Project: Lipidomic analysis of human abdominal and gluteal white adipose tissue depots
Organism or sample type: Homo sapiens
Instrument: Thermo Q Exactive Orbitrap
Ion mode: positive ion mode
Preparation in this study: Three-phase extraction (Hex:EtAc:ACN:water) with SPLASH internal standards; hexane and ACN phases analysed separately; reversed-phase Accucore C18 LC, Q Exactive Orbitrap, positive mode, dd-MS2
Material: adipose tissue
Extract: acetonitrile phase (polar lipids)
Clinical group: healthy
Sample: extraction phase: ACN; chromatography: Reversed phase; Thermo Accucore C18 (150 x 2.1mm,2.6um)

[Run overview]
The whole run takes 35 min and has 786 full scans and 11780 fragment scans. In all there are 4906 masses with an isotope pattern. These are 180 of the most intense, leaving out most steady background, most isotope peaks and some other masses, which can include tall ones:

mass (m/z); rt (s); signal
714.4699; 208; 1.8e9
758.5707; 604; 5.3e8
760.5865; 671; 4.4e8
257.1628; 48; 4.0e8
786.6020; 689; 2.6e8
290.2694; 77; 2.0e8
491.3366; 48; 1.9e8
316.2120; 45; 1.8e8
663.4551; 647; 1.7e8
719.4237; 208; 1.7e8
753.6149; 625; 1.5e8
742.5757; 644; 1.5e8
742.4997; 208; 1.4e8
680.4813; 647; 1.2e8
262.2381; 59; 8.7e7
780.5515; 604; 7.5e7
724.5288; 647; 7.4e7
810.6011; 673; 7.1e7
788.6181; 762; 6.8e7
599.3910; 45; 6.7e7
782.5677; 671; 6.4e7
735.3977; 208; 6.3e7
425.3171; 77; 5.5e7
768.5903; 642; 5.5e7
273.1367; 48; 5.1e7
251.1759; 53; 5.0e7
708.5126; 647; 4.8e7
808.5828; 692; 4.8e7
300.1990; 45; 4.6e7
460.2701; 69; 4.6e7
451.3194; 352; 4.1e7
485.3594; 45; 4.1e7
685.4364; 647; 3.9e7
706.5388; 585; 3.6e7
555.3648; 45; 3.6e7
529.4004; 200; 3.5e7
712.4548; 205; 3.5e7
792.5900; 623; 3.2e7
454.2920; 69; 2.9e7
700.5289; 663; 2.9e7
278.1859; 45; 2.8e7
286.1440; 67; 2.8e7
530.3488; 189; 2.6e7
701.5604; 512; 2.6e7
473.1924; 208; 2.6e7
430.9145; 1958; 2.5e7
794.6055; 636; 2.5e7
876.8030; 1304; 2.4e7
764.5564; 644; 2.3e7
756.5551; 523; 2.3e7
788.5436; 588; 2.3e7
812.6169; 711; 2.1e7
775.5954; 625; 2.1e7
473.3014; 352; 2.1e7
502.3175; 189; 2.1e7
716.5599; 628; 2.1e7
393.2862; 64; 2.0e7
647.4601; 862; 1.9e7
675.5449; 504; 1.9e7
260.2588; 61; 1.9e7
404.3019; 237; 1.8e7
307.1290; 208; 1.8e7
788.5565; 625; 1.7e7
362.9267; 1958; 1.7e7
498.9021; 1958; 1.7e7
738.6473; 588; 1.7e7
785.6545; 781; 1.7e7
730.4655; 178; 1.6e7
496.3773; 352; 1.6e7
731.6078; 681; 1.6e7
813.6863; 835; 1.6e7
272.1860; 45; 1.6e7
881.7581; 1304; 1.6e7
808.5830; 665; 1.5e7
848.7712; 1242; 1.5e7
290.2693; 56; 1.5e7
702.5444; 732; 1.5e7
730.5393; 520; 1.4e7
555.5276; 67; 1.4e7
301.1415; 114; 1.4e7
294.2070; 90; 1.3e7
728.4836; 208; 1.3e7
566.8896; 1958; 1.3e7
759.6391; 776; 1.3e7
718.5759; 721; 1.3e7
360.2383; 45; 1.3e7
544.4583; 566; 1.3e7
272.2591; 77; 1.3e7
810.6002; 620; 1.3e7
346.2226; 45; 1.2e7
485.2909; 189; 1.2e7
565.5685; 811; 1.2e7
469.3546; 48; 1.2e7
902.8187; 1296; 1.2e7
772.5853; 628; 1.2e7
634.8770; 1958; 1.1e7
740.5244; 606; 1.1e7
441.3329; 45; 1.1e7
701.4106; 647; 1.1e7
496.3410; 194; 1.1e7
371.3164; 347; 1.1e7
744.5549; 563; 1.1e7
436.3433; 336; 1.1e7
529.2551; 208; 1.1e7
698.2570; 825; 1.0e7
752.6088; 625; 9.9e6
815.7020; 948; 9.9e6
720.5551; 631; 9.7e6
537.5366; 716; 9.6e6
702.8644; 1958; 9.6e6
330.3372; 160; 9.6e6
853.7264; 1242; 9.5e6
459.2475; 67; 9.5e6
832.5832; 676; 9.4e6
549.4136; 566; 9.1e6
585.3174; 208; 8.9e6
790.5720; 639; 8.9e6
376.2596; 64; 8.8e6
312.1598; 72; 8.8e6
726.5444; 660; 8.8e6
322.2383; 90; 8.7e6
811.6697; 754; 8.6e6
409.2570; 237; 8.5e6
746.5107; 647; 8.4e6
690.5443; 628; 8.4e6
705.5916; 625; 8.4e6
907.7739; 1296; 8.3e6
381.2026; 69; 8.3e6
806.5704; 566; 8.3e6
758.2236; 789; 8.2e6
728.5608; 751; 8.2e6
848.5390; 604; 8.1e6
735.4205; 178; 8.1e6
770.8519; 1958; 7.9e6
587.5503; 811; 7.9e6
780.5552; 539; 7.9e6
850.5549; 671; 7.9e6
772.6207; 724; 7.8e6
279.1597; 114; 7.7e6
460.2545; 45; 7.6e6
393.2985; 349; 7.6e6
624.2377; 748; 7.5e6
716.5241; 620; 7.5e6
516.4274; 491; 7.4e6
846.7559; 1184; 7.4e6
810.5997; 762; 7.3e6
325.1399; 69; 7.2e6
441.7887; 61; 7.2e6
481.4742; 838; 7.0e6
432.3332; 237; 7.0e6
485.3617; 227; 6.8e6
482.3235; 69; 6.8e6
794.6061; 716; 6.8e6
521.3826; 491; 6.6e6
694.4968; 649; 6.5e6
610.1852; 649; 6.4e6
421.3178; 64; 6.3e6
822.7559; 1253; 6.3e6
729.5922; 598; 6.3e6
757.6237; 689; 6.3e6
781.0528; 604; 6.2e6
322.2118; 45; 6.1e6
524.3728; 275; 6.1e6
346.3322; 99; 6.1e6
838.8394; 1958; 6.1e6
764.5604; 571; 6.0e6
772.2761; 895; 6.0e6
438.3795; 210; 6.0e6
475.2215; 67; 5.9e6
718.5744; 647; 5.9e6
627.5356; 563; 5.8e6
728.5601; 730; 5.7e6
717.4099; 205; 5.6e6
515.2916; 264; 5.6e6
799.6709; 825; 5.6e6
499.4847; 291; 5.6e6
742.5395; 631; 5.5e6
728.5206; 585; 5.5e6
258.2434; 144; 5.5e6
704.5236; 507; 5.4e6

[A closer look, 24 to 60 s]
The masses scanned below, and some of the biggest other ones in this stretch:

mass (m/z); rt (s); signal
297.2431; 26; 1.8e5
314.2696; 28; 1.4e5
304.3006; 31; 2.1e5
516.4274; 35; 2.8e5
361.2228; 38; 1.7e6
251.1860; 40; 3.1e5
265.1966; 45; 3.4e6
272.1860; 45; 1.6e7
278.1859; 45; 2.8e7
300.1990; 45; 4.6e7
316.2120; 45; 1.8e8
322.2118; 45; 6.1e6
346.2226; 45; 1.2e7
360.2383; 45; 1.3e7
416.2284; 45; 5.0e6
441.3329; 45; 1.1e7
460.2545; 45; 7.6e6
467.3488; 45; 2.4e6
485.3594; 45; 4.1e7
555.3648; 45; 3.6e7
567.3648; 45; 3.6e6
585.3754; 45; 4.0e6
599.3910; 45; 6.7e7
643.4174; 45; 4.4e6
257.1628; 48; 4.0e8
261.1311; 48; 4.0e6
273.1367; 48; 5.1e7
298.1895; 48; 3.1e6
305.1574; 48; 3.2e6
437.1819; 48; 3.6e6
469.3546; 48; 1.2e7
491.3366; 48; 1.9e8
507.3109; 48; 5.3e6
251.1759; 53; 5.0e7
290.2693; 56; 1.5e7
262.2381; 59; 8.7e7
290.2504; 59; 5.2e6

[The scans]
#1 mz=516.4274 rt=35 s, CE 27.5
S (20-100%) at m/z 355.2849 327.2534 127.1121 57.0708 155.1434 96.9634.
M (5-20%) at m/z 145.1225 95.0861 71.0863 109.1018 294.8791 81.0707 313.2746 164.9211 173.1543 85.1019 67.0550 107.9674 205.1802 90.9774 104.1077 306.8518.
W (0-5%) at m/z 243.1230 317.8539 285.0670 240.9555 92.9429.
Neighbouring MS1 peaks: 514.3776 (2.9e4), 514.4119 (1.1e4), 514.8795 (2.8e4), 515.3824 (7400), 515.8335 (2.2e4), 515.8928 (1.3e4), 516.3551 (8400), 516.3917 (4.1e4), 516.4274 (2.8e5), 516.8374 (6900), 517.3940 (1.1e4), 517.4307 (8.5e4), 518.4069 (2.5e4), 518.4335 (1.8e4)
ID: The ion is C29H58NO6+. Class: Glycerolipids.
Peaks:
- 57.0708 C4H9+
- 67.0550 C5H7+
- 71.0863 C5H11+
- 81.0707 C6H9+
- 85.1019 C6H13+
- 95.0861 C7H11+
- 109.1018 C8H13+
- 127.1121 C8H15O+
- 145.1225 C8H17O2+
- 155.1434 C10H19O+
- 173.1543 C10H21O2+
- 205.1802 C11H25O3+
- 243.1230 C12H19O5+
- 313.2746 C19H37O3+
- 327.2534 C19H35O4+
- 355.2849 C21H39O4+

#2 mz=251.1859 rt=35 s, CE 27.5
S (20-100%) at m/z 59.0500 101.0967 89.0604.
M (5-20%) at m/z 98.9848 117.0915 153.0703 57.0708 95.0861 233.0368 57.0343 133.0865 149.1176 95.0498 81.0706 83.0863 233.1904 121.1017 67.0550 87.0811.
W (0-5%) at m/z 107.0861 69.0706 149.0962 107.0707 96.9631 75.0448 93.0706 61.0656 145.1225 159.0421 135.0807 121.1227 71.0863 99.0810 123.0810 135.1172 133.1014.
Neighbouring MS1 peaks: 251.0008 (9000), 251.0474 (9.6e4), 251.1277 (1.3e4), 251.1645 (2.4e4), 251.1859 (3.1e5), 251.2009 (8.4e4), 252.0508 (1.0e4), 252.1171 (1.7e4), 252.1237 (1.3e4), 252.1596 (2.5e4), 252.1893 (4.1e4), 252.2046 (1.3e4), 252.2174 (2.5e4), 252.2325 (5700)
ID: Ion C12H27O5+, likely [M+H]+ of C12H26O5; structure open.
Peaks:
- 57.0343 C3H5O+
- 57.0708 C4H9+
- 59.0500 C3H7O+
- 61.0656 C3H9O+
- 67.0550 C5H7+
- 69.0706 C5H9+
- 75.0448 C3H7O2+
- 81.0706 C6H9+
- 83.0863 C6H11+
- 87.0811 C5H11O+
- 89.0604 C4H9O2+
- 93.0706 C7H9+
- 95.0498 C6H7O+
- 95.0861 C7H11+
- 101.0967 C6H13O+
- 107.0707 C4H11O3+
- 107.0861 C8H11+
- 117.0915 C6H13O2+
- 121.1017 C9H13+
- 133.0865 C6H13O3+
- 149.0962 C10H13O+
- 149.1176 C7H17O3+

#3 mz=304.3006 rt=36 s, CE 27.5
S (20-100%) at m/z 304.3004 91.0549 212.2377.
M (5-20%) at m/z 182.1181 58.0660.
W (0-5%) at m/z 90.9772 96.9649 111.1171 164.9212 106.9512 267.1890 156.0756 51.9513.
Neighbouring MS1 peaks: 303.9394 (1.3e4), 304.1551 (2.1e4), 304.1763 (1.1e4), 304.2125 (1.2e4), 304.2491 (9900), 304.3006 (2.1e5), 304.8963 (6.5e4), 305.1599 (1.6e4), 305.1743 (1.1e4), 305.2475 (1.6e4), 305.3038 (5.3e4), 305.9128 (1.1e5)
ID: Benzododecinium, CCCCCCCCCCCC[N+](C)(C)Cc1ccccc1 or a close isomer (C21H38N, [M]+). Class: Benzene and substituted derivatives.
Peaks:
- 58.0660 C3H8N+
- 91.0549 C7H7+
- 111.1171 C8H15+
- 212.2377 C14H30N+ (loss of C7H8)
- 304.3004 C21H38N+ precursor

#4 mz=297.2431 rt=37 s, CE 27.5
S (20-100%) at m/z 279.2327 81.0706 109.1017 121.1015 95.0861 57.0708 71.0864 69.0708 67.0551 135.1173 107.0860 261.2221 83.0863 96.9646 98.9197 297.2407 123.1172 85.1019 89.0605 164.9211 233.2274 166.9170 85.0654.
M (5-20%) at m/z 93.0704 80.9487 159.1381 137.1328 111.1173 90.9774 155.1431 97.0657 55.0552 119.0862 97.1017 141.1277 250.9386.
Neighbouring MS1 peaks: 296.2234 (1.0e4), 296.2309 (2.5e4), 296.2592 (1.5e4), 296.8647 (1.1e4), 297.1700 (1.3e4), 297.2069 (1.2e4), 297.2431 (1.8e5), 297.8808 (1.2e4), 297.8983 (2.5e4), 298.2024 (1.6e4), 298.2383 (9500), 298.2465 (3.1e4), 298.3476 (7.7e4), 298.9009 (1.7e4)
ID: The ion is C18H33O3+.
Peaks:
- 55.0552 C4H7+
- 57.0708 C4H9+
- 67.0551 C5H7+
- 69.0708 C5H9+
- 71.0864 C5H11+
- 81.0706 C6H9+
- 83.0863 C6H11+
- 85.0654 C5H9O+
- 85.1019 C6H13+
- 93.0704 C7H9+
- 95.0861 C7H11+
- 97.0657 C6H9O+
- 97.1017 C7H13+
- 107.0860 C8H11+
- 109.1017 C8H13+
- 111.1173 C8H15+
- 119.0862 C9H11+
- 121.1015 C9H13+
- 123.1172 C9H15+
- 135.1173 C10H15+
- 137.1328 C10H17+
- 141.1277 C9H17O+
- 155.1431 C10H19O+
- 159.1381 C9H19O2+
- 233.2274 C17H29+ (loss of CH2O2 + H2O)
- 261.2221 C18H29O+ (loss of 2 H2O)
- 279.2327 C18H31O2+ (loss of H2O)
- 297.2407 C18H33O3+ precursor

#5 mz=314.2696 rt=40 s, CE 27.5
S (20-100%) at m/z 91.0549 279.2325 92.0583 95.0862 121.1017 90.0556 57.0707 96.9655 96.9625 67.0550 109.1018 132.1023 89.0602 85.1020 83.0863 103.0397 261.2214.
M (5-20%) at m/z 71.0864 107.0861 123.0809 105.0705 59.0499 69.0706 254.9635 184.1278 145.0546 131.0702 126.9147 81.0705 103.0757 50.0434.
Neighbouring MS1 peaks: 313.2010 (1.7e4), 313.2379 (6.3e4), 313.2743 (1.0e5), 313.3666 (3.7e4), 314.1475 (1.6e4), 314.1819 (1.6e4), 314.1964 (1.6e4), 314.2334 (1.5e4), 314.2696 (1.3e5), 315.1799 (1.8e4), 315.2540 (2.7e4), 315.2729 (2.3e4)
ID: The ion is C18H36NO3+.
Peaks:
- 57.0707 C4H9+
- 59.0499 C3H7O+
- 67.0550 C5H7+
- 69.0706 C5H9+
- 71.0864 C5H11+
- 81.0705 C6H9+
- 83.0863 C6H11+
- 85.1020 C6H13+
- 91.0549 C7H7+
- 95.0862 C7H11+
- 103.0397 C4H7O3+
- 103.0757 C5H11O2+
- 105.0705 C8H9+
- 107.0861 C8H11+
- 109.1018 C8H13+
- 121.1017 C9H13+
- 123.0809 C8H11O+
- 131.0702 C6H11O3+
- 261.2214 C18H29O+ (loss of 2 H2O + NH3)
- 279.2325 C18H31O2+ (loss of H2O + NH3)

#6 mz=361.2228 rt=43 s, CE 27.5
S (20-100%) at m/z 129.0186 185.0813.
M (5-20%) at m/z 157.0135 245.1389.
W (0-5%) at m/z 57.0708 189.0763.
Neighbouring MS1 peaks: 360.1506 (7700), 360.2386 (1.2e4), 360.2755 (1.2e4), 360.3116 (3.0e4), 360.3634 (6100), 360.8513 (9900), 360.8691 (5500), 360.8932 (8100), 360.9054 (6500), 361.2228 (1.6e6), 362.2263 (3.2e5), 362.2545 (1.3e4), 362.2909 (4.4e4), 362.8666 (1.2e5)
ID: Tributyl citrate, C18H32O7, [M+H]+, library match (level 2). SMILES CCCCOC(=O)CC(O)(CC(=O)OCCCC)C(=O)OCCCC. (Organic acids and derivatives / Carboxylic acids and derivatives).
Peaks:
- 57.0708 C4H9+
- 129.0186 C5H5O4+
- 157.0135 C6H5O5+
- 185.0813 C9H13O4+

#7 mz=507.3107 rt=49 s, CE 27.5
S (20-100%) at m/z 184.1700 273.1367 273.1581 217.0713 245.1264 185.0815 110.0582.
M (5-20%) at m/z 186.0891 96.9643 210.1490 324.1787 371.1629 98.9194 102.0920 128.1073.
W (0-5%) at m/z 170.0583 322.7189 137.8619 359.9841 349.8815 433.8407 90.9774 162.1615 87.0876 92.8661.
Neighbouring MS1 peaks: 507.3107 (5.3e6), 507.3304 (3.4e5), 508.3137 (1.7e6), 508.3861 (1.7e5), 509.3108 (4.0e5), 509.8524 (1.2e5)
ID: Tentative composition C28H44KN4O2+. Another ion of the same compound would help confirm this.
Peaks:
- 102.0920 C5H12NO+
- 110.0582 C4H6N4+•
- 128.1073 C7H14NO+
- 162.1615 C7H20N3O+
- 170.0583 C6H13KNO2+
- 184.1700 C11H22NO+
- 185.0815 C5H14KN4O+
- 186.0891 C7H17KNO2+
- 210.1490 C12H20NO2+
- 273.1367 C14H22KN2O+

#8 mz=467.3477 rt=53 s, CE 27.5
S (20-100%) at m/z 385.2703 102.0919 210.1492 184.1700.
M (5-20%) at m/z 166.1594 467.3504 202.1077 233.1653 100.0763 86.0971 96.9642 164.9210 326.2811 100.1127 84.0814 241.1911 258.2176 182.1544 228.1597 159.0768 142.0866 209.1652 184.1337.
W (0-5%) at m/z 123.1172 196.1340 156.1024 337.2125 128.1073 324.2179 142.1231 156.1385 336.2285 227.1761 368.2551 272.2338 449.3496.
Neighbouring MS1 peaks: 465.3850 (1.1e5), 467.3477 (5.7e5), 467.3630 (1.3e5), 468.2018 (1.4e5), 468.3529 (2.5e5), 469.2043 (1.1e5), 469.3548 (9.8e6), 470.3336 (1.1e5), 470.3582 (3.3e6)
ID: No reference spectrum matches. Formula candidates: C26H47N2O5+, score 0.21. Low-mass fragments fit 166.1594 C11H20N+, 159.0768 C6H11N2O3+, 142.0866 C7H12NO2+, 102.0919 C5H12NO+, 100.1127 C6H14N+, 100.0763 C5H10NO+, 86.0971 C5H12N+, 84.0814 C5H10N+.

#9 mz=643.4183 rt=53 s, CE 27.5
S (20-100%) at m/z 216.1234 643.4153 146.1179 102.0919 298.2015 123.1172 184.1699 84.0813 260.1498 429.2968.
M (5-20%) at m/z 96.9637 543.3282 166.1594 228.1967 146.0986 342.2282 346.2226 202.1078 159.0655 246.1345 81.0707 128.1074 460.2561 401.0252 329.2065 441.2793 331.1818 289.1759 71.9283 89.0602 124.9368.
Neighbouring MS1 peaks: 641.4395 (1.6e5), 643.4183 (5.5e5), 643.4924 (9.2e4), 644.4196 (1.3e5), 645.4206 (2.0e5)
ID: Tentative composition C33H59N2O10+.
Peaks:
- 81.0707 C6H9+
- 84.0813 C5H10N+
- 89.0602 C4H9O2+
- 102.0919 C5H12NO+
- 123.1172 C9H15+
- 128.1074 C7H14NO+
- 146.1179 C7H16NO2+
- 159.0655 C7H11O4+
- 166.1594 C11H20N+
- 184.1699 C11H22NO+
- 202.1078 C9H16NO4+
- 216.1234 C10H18NO4+
- 228.1967 C13H26NO2+
- 246.1345 C11H20NO5+
- 260.1498 C12H22NO5+
- 289.1759 C13H25N2O5+
- 298.2015 C16H28NO4+
- 331.1818 C22H23N2O+
- 342.2282 C18H32NO5+
- 346.2226 C17H32NO6+
- 429.2968 C22H41N2O6+
- 460.2561 C22H38NO9+
- 543.3282 C27H47N2O9+
- 643.4153 C33H59N2O10+ precursor

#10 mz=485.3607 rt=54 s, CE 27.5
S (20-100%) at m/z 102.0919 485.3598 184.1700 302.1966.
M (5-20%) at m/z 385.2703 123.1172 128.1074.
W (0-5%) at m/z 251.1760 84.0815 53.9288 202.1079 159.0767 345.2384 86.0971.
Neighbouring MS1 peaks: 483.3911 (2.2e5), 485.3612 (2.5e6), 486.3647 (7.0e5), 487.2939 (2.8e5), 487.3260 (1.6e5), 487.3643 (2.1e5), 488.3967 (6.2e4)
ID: Ion C26H49N2O6+, likely [M+H]+ of C26H48N2O6; structure open. Class: Piperidines.
Ranked candidates for C26H48N2O6 [M+H]+:
- CC1(C)CC(OC(=O)CCC(=O)OC2CC(C)(C)N(CCO)C(C)(C)C2)CC(C)(C)N1CCO: 0.49
- CCON1C(C)(C)CC(OC(=O)CCC(=O)OC2CC(C)(C)N(OCC)C(C)(C)C2)CC1(C)C: 0.05
- none of these: 0.46
Peaks:
- 84.0815 C5H10N+
- 102.0919 C5H12NO+
- 123.1172 C9H15+
- 128.1074 C7H14NO+
- 184.1700 C11H22NO+
- 251.1760 C14H23N2O2+
- 302.1966 C15H28NO5+
- 385.2703 C20H37N2O5+
- 485.3598 C26H49N2O6+ precursor

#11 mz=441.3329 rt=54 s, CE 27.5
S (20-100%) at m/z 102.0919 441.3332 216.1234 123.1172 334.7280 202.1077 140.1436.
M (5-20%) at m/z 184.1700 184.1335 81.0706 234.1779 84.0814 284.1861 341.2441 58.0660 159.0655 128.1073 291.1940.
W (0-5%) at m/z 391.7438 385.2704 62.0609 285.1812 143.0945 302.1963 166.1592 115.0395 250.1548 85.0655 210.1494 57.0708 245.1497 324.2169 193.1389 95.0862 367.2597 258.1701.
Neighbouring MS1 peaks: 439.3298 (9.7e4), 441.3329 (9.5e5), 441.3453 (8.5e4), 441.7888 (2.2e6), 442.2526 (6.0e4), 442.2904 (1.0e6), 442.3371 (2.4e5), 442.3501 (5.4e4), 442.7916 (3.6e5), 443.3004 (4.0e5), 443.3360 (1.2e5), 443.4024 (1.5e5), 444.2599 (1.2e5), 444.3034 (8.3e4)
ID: Tentative composition C24H45N2O5+. The spectrum may be mixed.
Peaks:
- 58.0660 C3H8N+
- 62.0609 C2H8NO+
- 81.0706 C6H9+
- 84.0814 C5H10N+
- 102.0919 C5H12NO+
- 123.1172 C9H15+
- 128.1073 C7H14NO+
- 140.1436 C9H18N+
- 159.0655 C7H11O4+
- 184.1335 C10H18NO2+
- 184.1700 C11H22NO+
- 202.1077 C9H16NO4+
- 216.1234 C10H18NO4+
- 284.1861 C15H26NO4+
- 285.1812 C14H25N2O4+
- 341.2441 C18H33N2O4+
- 385.2704 C20H37N2O5+ (loss of C4H8)
- 441.3332 C24H45N2O5+ precursor

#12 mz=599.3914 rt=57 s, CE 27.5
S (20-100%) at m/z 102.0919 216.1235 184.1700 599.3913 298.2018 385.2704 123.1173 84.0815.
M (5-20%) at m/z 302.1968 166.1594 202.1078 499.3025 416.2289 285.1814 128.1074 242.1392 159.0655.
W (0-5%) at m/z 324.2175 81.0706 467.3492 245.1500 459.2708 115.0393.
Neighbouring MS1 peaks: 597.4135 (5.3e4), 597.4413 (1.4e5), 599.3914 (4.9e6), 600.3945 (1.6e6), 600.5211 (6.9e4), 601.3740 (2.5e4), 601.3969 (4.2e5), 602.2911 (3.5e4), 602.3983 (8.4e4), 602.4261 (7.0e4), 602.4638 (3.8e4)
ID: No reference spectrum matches. Formula candidates: C31H55N2O9+, score 0.74. If C31H55N2O9+: assigned product ions: 499.3025 C25H43N2O8+, 416.2289 C20H34NO8+, 385.2704 C20H37N2O5+, 302.1968 C15H28NO5+, 298.2018 C16H28NO4+, 285.1814 C14H25N2O4+, 242.1392 C12H20NO4+, 216.1235 C10H18NO4+, 202.1078 C9H16NO4+, 184.1700 C11H22NO+, 166.1594 C11H20N+, 159.0655 C7H11O4+, 128.1074 C7H14NO+, 123.1173 C9H15+, 102.0919 C5H12NO+, 84.0815 C5H10N+.

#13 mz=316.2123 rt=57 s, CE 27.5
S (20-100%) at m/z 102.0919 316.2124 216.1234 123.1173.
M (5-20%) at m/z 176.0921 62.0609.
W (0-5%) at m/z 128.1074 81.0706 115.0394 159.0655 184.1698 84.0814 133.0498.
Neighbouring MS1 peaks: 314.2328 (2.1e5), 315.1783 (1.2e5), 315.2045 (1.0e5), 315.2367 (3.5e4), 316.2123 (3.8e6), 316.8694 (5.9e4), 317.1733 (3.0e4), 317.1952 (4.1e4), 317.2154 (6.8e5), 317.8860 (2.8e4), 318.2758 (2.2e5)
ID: Tentatively COC(=O)CCC(=O)OCCN1C(C)(C)CC(O)CC1(C)C (C16H29NO5, [M+H]+). Class: Fatty Acyls.
Ranked candidates for C16H29NO5 [M+H]+:
- COC(=O)CCC(=O)OCCN1C(C)(C)CC(O)CC1(C)C: 0.61
- C=C(CC(=O)OC)OOCCN1C(C)(C)CC(O)CC1(C)C: 0.07
- COC(=O)CCC(=O)OCCN1C(C)(C)CCC(O)C1(C)C: 0.05
- none of these: 0.27
Peaks:
- 62.0609 C2H8NO+
- 102.0919 C5H12NO+
- 123.1173 C9H15+
- 128.1074 C7H14NO+
- 176.0921 C7H14NO4+
- 216.1234 C10H18NO4+
- 316.2124 C16H30NO5+ precursor

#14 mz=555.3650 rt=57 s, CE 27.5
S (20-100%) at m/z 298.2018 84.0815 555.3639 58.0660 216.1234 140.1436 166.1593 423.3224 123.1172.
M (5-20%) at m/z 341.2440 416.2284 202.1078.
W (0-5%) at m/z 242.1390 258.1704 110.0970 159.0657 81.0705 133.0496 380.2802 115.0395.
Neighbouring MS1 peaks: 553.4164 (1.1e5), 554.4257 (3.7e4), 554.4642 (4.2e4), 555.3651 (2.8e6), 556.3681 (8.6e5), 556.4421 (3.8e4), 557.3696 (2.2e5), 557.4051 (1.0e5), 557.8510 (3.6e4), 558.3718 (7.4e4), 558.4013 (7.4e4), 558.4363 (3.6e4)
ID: Ion C29H51N2O8+, likely [M+H]+ of C29H50N2O8; structure open.
Peaks:
- 58.0660 C3H8N+
- 84.0815 C5H10N+
- 123.1172 C9H15+
- 140.1436 C9H18N+
- 166.1593 C11H20N+
- 202.1078 C9H16NO4+
- 216.1234 C10H18NO4+
- 242.1390 C12H20NO4+
- 298.2018 C16H28NO4+
- 341.2440 C18H33N2O4+
- 416.2284 C20H34NO8+
- 423.3224 C24H43N2O4+
- 555.3639 C29H51N2O8+ precursor

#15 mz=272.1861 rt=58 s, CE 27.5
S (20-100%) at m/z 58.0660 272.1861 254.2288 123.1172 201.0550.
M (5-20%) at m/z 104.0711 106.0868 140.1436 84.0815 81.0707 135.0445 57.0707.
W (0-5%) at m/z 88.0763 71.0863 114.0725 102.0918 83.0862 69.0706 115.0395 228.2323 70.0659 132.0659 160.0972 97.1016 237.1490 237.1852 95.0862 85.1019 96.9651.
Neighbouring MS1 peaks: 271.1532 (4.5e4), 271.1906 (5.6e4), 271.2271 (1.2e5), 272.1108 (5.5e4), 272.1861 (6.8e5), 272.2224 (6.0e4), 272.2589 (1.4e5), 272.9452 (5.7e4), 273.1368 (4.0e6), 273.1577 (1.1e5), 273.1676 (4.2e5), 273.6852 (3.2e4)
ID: Ion C14H26NO4+, likely [M+H]+ of C14H25NO4; structure open.
Ranked candidates for C14H25NO4 [M+H]+:
- CC1(C)CC(OC(=O)CCCC(=O)O)CC(C)(C)N1: 0.48
- COC(=O)CCC(=O)OC1CC(C)(C)NC(C)(C)C1: 0.08
- CC(CC(=O)OC1CC(C)(C)NC(C)(C)C1)C(=O)O: 0.03
- none of these: 0.41
Peaks:
- 57.0707 C4H9+
- 58.0660 C3H8N+
- 81.0707 C6H9+
- 84.0815 C5H10N+
- 88.0763 C4H10NO+
- 104.0711 C4H10NO2+
- 106.0868 C4H12NO2+
- 123.1172 C9H15+
- 135.0445 C8H7O2+
- 140.1436 C9H18N+
- 272.1861 C14H26NO4+ precursor

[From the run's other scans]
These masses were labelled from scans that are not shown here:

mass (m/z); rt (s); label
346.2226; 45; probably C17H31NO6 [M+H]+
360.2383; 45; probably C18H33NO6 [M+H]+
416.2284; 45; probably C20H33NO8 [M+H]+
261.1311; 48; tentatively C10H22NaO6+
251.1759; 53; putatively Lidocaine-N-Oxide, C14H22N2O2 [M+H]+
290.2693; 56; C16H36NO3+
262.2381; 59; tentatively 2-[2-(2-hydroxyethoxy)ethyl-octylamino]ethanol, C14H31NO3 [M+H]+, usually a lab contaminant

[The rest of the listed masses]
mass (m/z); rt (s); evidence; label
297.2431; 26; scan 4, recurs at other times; C18H33O3+ (perhaps background, or a peak's tail)
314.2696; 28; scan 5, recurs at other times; C18H36NO3+ (perhaps background, or a peak's tail)
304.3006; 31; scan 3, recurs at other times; Benzododecinium or an isomer, C21H38N [M]+, usually a lab contaminant (perhaps background, or a peak's tail)
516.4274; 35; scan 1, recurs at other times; C29H58NO6+ (perhaps background, or a peak's tail)
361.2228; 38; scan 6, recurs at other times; putatively Tributyl citrate, C18H32O7 [M+H]+, usually a lab contaminant (perhaps background, or a peak's tail)
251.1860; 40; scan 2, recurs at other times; probably C12H26O5 [M+H]+ (perhaps background, or a peak's tail)
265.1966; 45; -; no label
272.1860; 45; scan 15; probably C14H25NO4 [M+H]+
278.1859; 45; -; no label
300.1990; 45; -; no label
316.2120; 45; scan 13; tentatively COC(=O)CCC(=O)OCCN1C(C)(C)CC(O)CC1(C)C, C16H29NO5 [M+H]+, usually a lab contaminant
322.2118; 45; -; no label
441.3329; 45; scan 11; tentatively C24H45N2O5+ (the spectrum may be mixed)
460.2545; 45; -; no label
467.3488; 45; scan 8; no label
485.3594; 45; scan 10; probably C26H48N2O6 [M+H]+
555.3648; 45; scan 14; probably C29H50N2O8 [M+H]+
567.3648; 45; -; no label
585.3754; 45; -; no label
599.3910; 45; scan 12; no label
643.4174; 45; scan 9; tentatively C33H59N2O10+
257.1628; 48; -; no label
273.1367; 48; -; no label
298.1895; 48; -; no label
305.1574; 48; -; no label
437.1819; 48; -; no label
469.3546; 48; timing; probably [M+H]+ of the molecule that gives 507.3109 (tentatively C28H44N4O2)
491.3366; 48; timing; probably [M+Na]+ of the molecule that gives 507.3109 (tentatively C28H44N4O2)
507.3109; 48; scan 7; tentatively C28H44KN4O2+, which with 469.3546 and 491.3366 fits [M+K]+ of C28H44N4O2
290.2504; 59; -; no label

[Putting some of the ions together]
- At 48 s, 3 masses probably come from one molecule, C28H44N4O2: 507.3109 [M+K]+, 469.3546 [M+H]+ and 491.3366 [M+Na]+.